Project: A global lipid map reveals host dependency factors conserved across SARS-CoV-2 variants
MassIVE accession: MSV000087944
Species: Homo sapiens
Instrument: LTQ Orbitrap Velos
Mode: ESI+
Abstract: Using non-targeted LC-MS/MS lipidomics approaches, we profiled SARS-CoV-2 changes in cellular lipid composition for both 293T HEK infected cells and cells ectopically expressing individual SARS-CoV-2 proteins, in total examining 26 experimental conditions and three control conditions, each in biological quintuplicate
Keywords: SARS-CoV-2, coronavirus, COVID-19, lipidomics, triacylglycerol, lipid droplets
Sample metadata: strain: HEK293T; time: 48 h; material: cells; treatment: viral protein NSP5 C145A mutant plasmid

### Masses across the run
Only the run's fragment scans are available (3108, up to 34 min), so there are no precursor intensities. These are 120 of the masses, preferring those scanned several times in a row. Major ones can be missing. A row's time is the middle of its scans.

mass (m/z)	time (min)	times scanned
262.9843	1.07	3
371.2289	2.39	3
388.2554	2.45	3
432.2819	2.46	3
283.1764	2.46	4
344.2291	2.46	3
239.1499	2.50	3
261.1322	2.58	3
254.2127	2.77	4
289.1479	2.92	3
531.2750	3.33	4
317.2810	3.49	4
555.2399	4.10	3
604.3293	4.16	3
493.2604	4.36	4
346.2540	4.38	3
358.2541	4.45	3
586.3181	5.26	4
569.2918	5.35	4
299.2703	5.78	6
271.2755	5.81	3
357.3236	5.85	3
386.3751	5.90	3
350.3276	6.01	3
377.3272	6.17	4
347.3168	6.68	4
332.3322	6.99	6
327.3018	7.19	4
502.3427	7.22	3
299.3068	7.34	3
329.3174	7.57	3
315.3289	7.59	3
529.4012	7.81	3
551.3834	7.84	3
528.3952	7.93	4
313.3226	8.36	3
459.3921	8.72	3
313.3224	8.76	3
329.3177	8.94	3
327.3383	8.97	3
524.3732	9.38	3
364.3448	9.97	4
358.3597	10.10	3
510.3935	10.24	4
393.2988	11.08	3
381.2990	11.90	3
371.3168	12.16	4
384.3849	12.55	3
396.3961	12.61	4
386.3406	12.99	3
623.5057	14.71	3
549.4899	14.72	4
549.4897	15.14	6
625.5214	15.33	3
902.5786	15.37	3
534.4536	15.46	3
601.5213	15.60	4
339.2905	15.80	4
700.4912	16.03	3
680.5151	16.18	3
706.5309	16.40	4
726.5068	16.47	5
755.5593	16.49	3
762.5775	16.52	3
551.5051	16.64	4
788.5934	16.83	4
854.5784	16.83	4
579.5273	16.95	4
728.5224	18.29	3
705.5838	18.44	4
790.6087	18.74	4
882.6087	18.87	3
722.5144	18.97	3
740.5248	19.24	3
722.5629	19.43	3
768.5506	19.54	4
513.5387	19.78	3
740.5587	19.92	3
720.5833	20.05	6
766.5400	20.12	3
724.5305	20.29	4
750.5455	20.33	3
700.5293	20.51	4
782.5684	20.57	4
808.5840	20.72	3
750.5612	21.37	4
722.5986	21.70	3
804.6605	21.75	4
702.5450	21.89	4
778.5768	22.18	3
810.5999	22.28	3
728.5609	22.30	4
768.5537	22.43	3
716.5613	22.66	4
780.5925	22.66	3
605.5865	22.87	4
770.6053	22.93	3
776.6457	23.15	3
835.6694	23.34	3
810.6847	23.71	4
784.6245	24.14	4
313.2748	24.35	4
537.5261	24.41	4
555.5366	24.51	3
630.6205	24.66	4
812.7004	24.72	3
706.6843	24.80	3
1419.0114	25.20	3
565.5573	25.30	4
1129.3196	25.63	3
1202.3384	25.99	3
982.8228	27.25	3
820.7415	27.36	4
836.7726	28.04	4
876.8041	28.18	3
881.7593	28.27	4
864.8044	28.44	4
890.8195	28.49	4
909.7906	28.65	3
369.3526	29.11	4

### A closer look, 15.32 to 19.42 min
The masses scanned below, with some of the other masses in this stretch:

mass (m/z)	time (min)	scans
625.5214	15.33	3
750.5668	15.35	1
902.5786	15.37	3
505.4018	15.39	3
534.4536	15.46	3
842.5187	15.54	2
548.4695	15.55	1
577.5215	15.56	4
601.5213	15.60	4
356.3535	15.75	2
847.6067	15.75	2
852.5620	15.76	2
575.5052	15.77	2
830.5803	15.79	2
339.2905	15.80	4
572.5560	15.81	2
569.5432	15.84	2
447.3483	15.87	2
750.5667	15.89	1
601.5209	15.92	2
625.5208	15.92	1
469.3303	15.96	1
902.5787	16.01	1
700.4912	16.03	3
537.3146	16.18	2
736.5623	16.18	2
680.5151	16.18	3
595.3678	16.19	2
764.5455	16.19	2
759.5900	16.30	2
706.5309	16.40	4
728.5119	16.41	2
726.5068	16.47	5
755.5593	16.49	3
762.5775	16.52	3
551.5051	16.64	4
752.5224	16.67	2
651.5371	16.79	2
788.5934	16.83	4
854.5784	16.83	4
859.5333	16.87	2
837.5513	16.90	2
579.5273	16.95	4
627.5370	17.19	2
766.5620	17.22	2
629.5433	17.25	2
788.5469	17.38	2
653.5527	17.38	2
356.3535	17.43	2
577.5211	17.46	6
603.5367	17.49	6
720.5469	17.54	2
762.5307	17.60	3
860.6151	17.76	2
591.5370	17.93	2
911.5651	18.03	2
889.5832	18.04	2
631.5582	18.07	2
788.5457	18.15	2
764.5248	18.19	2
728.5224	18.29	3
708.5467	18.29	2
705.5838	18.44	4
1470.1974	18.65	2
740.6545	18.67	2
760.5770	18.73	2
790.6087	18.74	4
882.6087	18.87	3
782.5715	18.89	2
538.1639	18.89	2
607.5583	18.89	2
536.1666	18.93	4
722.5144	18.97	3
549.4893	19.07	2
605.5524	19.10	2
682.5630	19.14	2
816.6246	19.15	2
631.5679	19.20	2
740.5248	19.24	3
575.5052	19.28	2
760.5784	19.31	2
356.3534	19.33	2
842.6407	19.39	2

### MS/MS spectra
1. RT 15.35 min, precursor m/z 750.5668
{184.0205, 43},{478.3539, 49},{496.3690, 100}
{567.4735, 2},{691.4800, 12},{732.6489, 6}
Best ion formula, uncertain: C40H81NO9P+. A better scan would help confirm this.

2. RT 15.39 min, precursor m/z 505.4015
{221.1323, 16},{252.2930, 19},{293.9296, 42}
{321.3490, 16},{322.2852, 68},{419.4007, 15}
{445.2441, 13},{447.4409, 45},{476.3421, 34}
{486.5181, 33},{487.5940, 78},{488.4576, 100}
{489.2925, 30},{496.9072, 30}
Best ion formula, uncertain: C30H53N2O4+. A better scan would help confirm this. Some main peaks are unassigned, so the spectrum may be mixed.

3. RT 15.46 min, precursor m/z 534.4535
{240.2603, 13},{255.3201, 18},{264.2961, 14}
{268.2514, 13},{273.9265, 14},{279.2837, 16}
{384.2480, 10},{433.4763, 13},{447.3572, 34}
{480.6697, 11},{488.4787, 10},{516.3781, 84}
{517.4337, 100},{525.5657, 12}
Best ion formula, uncertain: C33H60NO4+. Some main peaks are unassigned, so the spectrum may be mixed.

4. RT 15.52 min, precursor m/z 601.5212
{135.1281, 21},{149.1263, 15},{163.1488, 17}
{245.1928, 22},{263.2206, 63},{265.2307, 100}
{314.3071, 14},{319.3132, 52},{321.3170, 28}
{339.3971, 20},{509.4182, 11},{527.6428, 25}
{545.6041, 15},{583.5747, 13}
Best ion formula, uncertain: C39H69O4+. A better scan would help confirm this. Some main peaks are unassigned, so the spectrum may be mixed.

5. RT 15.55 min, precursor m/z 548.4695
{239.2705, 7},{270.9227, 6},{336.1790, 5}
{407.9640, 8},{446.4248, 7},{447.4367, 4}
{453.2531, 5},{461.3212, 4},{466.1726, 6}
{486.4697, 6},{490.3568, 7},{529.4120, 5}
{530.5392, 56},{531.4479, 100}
Best ion formula, uncertain: C34H62NO4+. A better scan would help confirm this.

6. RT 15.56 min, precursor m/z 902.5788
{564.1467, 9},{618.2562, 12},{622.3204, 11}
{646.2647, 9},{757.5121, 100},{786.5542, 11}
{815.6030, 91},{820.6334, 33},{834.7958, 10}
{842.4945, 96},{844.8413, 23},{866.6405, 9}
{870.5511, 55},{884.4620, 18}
Best ion formula, uncertain: C47H85NO13P+. A better scan would help confirm this.

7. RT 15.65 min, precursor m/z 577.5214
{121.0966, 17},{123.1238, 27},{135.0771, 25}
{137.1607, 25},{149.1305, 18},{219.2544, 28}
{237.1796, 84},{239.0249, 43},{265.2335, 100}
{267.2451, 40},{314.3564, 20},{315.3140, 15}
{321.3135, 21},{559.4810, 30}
Ion formula C37H69O4+; adduct and structure open. A better scan would help confirm this. Some main peaks are unassigned, so the spectrum may be mixed.

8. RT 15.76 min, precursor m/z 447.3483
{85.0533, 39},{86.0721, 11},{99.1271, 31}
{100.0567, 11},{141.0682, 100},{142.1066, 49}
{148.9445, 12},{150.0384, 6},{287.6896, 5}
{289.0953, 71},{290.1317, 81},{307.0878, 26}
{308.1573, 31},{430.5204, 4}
Best ion formula, uncertain: C28H47O4+. A better scan would help confirm this. Some main peaks are unassigned, so the spectrum may be mixed.

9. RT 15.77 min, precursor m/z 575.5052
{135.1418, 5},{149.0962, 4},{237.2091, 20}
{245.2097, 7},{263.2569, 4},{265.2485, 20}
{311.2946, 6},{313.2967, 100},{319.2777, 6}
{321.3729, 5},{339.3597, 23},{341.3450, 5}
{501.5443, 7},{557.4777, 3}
Ion formula C37H67O4+; adduct and structure open. A better scan would help confirm this. Some main peaks are unassigned, so the spectrum may be mixed.

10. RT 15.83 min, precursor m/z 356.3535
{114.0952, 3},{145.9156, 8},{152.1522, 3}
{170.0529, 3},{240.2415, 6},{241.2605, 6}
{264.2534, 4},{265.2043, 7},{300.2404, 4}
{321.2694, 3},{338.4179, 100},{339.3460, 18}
Best ion formula, uncertain: C22H46NO2+. Some main peaks are unassigned, so the spectrum may be mixed.

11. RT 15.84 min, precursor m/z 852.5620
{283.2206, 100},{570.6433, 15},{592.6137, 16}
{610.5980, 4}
Best ion formula, uncertain: C43H83NO13P+.

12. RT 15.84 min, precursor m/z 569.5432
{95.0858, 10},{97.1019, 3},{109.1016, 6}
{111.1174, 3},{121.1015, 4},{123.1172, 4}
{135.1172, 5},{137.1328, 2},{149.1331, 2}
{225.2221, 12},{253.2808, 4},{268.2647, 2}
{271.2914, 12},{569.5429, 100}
Low-mass fragments fit 149.1331 C11H17+, 137.1328 C10H17+, 135.1172 C10H15+, 123.1172 C9H15+, 121.1015 C9H13+, 111.1174 C8H15+, 109.1016 C8H13+, 97.1019 C7H13+, 95.0858 C7H11+. Formula: undetermined. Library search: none.

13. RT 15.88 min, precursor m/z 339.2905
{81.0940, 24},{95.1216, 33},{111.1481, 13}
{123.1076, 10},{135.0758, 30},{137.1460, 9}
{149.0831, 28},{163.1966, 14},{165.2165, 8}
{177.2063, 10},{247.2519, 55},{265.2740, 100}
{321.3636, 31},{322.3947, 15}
Best ion formula, uncertain: C21H39O3+. A better scan would help confirm this. Some main peaks are unassigned, so the spectrum may be mixed.

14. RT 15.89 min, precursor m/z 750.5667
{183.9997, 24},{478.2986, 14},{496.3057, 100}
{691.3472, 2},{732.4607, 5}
C40H81NO9P+; most likely C40H80NO9P as [M+H]+. No structure assigned. Class: Glycerophospholipids. A better scan would help confirm this.
Annotated peaks: m/z 496.3057 C23H47NO8P+

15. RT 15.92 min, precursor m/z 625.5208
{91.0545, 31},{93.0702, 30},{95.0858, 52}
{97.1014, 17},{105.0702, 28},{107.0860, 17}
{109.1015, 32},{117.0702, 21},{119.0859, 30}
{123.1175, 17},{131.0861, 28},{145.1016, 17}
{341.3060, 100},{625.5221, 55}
Best ion formula, uncertain: C41H69O4+.
Annotated peaks: m/z 625.5221 precursor | m/z 341.3060 C21H41O3+ | m/z 145.1016 C11H13+ | m/z 131.0861 C10H11+ | m/z 123.1175 C9H15+ | m/z 119.0859 C9H11+ | m/z 117.0702 C9H9+ | m/z 109.1015 C8H13+ | m/z 107.0860 C8H11+ | m/z 105.0702 C8H9+ | m/z 97.1014 C7H13+ | m/z 95.0858 C7H11+ | m/z 93.0702 C7H9+ | m/z 91.0545 C7H7+

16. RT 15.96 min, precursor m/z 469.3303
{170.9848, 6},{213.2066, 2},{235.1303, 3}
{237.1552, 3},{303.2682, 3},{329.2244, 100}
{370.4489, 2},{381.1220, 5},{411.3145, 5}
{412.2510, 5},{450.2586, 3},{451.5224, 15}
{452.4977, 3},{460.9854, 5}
Best ion formula, uncertain: C28H46NaO4+. This ion alone may not settle the call.

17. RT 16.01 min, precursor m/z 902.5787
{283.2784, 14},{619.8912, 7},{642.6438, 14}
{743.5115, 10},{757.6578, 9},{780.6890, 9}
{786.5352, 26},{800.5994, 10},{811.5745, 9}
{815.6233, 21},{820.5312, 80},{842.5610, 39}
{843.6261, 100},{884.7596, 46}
Best ion formula, uncertain: C47H85NO13P+. A better scan would help confirm this.

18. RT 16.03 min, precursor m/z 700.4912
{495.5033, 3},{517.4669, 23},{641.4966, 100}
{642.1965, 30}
Best ion formula, uncertain: C36H72NNaO8P+.

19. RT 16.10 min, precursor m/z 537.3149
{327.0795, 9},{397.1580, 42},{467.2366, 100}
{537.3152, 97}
Best ion formula, uncertain: C33H46O4P+. Class: Organic phosphoric acids and derivatives.
Ranked candidates for C33H45O4P [M+H]+: tris[4-(2-methylbutan-2-yl)phenyl] phosphate, CCC(C)(C)c1ccc(OP(=O)(Oc2ccc(C(C)(C)CC)cc2)Oc2ccc(C(C)(C)CC)cc2)cc1: 36% | tris[2-(2-methylbutan-2-yl)phenyl] phosphate, CCC(C)(C)c1ccccc1OP(=O)(Oc1ccccc1C(C)(C)CC)Oc1ccccc1C(C)(C)CC: 10% | tris(2-pentylphenyl) phosphate, CCCCCc1ccccc1OP(=O)(Oc1ccccc1CCCCC)Oc1ccccc1CCCCC: 4% | tris(4-pentylphenyl) phosphate, CCCCCc1ccc(OP(=O)(Oc2ccc(CCCCC)cc2)Oc2ccc(CCCCC)cc2)cc1: 4% | something else: 46%
Annotated peaks: m/z 537.3152 precursor | m/z 467.2366 C28H36O4P+ | m/z 397.1580 C23H26O4P+ | m/z 327.0795 C18H16O4P+

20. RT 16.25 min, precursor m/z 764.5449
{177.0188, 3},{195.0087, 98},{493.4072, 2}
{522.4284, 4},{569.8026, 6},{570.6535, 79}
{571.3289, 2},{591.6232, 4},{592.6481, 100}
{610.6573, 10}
Best ion formula, uncertain: C40H79NO10P+. A better scan would help confirm this. Some main peaks are unassigned, so the spectrum may be mixed.

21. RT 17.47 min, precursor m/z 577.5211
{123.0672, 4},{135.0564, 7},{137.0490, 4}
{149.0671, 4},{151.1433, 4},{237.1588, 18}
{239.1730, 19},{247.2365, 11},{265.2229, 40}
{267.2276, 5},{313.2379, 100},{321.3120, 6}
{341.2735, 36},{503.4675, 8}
Ion formula C37H69O4+; adduct and structure open. A better scan would help confirm this. Some main peaks are unassigned, so the spectrum may be mixed.

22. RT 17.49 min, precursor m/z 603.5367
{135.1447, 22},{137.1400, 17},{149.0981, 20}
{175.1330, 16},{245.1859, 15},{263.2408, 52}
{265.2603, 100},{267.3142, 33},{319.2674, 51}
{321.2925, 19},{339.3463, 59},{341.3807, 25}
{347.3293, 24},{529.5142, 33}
Best ion formula, uncertain: C39H71O4+. Some main peaks are unassigned, so the spectrum may be mixed.

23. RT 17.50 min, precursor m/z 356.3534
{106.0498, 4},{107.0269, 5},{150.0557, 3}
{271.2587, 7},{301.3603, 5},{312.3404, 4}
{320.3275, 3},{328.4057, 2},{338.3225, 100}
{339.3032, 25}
Ion formula C22H46NO2+; adduct and structure open. A better scan would help confirm this. Some main peaks are unassigned, so the spectrum may be mixed.

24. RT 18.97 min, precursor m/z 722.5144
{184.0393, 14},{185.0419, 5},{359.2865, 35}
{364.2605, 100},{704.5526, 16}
Best ion formula, uncertain: C41H73NO7P+.

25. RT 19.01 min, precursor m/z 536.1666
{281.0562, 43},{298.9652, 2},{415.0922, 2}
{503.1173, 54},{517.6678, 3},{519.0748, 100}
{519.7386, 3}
Reads as siloxane background ion. A better scan would help confirm this.

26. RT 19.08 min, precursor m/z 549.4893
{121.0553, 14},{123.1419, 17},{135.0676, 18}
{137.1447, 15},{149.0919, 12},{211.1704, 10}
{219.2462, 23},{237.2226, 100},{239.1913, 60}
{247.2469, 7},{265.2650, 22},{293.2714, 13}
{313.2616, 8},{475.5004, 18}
Best ion formula, uncertain: C35H65O4+. Some main peaks are unassigned, so the spectrum may be mixed.

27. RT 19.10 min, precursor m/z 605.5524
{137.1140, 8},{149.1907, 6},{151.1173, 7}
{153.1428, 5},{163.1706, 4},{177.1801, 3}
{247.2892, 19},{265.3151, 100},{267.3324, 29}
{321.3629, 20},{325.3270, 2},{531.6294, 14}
Ion formula C39H73O4+; adduct and structure open. A better scan would help confirm this. Some main peaks are unassigned, so the spectrum may be mixed.

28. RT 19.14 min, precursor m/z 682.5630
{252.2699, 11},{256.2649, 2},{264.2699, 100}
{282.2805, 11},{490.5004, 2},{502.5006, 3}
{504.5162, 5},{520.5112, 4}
Likely the lipid HexCer 34:1;O2 (C40H77NO8, [M+H-H2O]+).
Annotated peaks: m/z 520.5112 C34H66NO2+ | m/z 504.5162 C34H66NO+ | m/z 282.2805 C18H36NO+ | m/z 264.2699 C18H34N+ | m/z 252.2699 C17H34N+

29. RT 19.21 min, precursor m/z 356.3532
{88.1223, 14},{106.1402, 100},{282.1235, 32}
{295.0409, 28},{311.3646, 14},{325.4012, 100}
Ion formula C22H46NO2+; adduct and structure open. Some main peaks are unassigned, so the spectrum may be mixed.

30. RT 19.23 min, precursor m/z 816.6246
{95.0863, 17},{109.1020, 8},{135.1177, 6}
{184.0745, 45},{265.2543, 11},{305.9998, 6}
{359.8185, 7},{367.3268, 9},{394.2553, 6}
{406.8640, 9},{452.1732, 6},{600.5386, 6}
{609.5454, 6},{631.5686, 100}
Low-mass fragments fit 135.1177 C10H15+, 109.1020 C8H13+, 95.0863 C7H11+. Formula: undetermined. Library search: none.

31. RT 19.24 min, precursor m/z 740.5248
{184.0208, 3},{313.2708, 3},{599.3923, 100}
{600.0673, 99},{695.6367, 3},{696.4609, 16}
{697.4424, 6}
Ion formula C41H75NO8P+; adduct and structure open. A better scan would help confirm this.

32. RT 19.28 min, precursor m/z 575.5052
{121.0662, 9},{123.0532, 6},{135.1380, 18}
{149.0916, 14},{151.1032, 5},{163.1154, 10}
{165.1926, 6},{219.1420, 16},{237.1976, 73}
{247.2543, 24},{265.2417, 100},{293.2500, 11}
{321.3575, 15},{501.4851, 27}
Best ion formula, uncertain: C37H67O4+. A better scan would help confirm this. Some main peaks are unassigned, so the spectrum may be mixed.

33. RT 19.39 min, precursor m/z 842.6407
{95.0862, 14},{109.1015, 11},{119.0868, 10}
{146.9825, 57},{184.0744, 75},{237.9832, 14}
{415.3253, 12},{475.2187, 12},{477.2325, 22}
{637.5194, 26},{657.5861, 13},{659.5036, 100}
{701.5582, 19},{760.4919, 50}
Low-mass fragments fit 109.1015 C8H13+, 95.0862 C7H11+. Formula: undetermined. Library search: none.

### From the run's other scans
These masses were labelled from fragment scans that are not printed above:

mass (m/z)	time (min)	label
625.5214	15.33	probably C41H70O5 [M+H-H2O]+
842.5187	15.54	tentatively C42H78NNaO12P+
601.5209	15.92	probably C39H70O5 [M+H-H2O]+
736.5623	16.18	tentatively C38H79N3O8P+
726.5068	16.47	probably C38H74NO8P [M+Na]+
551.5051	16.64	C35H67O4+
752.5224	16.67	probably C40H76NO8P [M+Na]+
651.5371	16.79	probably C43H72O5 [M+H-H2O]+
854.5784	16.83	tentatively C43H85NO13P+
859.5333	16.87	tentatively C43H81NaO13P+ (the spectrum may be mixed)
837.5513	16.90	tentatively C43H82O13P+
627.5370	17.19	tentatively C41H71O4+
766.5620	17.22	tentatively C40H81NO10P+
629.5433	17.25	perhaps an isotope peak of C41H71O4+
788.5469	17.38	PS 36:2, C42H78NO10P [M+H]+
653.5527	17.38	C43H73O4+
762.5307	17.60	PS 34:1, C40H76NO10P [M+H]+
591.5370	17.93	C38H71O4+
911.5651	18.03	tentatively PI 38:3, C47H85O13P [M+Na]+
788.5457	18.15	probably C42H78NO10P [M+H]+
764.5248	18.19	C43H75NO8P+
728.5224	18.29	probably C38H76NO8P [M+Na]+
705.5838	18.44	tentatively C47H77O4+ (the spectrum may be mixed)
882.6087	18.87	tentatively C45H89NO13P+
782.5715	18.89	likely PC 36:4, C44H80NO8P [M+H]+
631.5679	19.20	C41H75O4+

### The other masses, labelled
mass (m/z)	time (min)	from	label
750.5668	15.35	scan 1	tentatively C40H81NO9P+
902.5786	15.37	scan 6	tentatively C47H85NO13P+
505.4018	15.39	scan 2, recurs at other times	tentatively C30H53N2O4+ (the spectrum may be mixed) (perhaps background, or a peak's tail)
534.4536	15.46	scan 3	tentatively C33H60NO4+ (the spectrum may be mixed)
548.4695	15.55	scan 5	tentatively C34H62NO4+
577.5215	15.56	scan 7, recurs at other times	probably C37H69O4+ (the spectrum may be mixed) (perhaps background, or a peak's tail)
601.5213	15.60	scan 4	tentatively C39H69O4+ (the spectrum may be mixed)
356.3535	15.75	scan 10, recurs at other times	tentatively C22H46NO2+ (the spectrum may be mixed) (perhaps background, or a peak's tail)
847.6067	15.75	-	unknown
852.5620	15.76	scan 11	tentatively C43H83NO13P+
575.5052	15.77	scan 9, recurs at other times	probably C37H67O4+ (the spectrum may be mixed) (perhaps background, or a peak's tail)
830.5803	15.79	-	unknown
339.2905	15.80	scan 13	tentatively C21H39O3+ (the spectrum may be mixed)
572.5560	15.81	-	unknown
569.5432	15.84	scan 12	unknown
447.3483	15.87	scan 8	tentatively C28H47O4+ (the spectrum may be mixed)
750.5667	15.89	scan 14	probably C40H80NO9P [M+H]+
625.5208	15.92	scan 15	tentatively C41H69O4+
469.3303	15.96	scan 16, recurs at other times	tentatively C28H46NaO4+ (perhaps background, or a peak's tail)
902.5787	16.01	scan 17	tentatively C47H85NO13P+
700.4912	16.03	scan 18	tentatively C36H72NNaO8P+
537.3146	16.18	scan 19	tentatively C33H46O4P+
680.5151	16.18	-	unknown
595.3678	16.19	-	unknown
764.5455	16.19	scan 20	tentatively C40H79NO10P+ (the spectrum may be mixed)
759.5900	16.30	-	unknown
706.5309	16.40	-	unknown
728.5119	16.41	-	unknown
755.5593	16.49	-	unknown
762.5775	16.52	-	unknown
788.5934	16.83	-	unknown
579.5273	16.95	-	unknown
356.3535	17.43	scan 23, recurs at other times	probably C22H46NO2+ (the spectrum may be mixed) (perhaps background, or a peak's tail)
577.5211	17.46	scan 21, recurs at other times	probably C37H69O4+ (the spectrum may be mixed) (perhaps background, or a peak's tail)
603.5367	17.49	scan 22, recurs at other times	tentatively C39H71O4+ (the spectrum may be mixed) (perhaps background, or a peak's tail)
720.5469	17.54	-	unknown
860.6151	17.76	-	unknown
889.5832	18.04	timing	probably [M+H]+ of the molecule that gives 911.5651 (tentatively PI 38:3)
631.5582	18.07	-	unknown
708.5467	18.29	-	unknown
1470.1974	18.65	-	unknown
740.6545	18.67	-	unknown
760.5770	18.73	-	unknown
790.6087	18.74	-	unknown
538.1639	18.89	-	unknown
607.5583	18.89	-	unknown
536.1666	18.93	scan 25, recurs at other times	probably a siloxane background ion (perhaps background, or a peak's tail)
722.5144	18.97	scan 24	tentatively C41H73NO7P+
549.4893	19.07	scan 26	tentatively C35H65O4+ (the spectrum may be mixed)
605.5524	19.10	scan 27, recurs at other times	probably C39H73O4+ (the spectrum may be mixed) (perhaps background, or a peak's tail)
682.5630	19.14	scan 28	likely HexCer 34:1;O2, C40H77NO8 [M+H-H2O]+
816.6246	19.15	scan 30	unknown
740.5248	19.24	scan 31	probably C41H75NO8P+
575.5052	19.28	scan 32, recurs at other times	tentatively C37H67O4+ (the spectrum may be mixed) (perhaps background, or a peak's tail)
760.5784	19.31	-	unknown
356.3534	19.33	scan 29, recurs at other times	probably C22H46NO2+ (the spectrum may be mixed) (perhaps background, or a peak's tail)
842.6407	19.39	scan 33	unknown

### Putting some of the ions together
- At 18.03 min, 2 masses probably come from one molecule, tentatively PI 38:3 (C47H85O13P): 911.5651 [M+Na]+ and 889.5832 [M+H]+.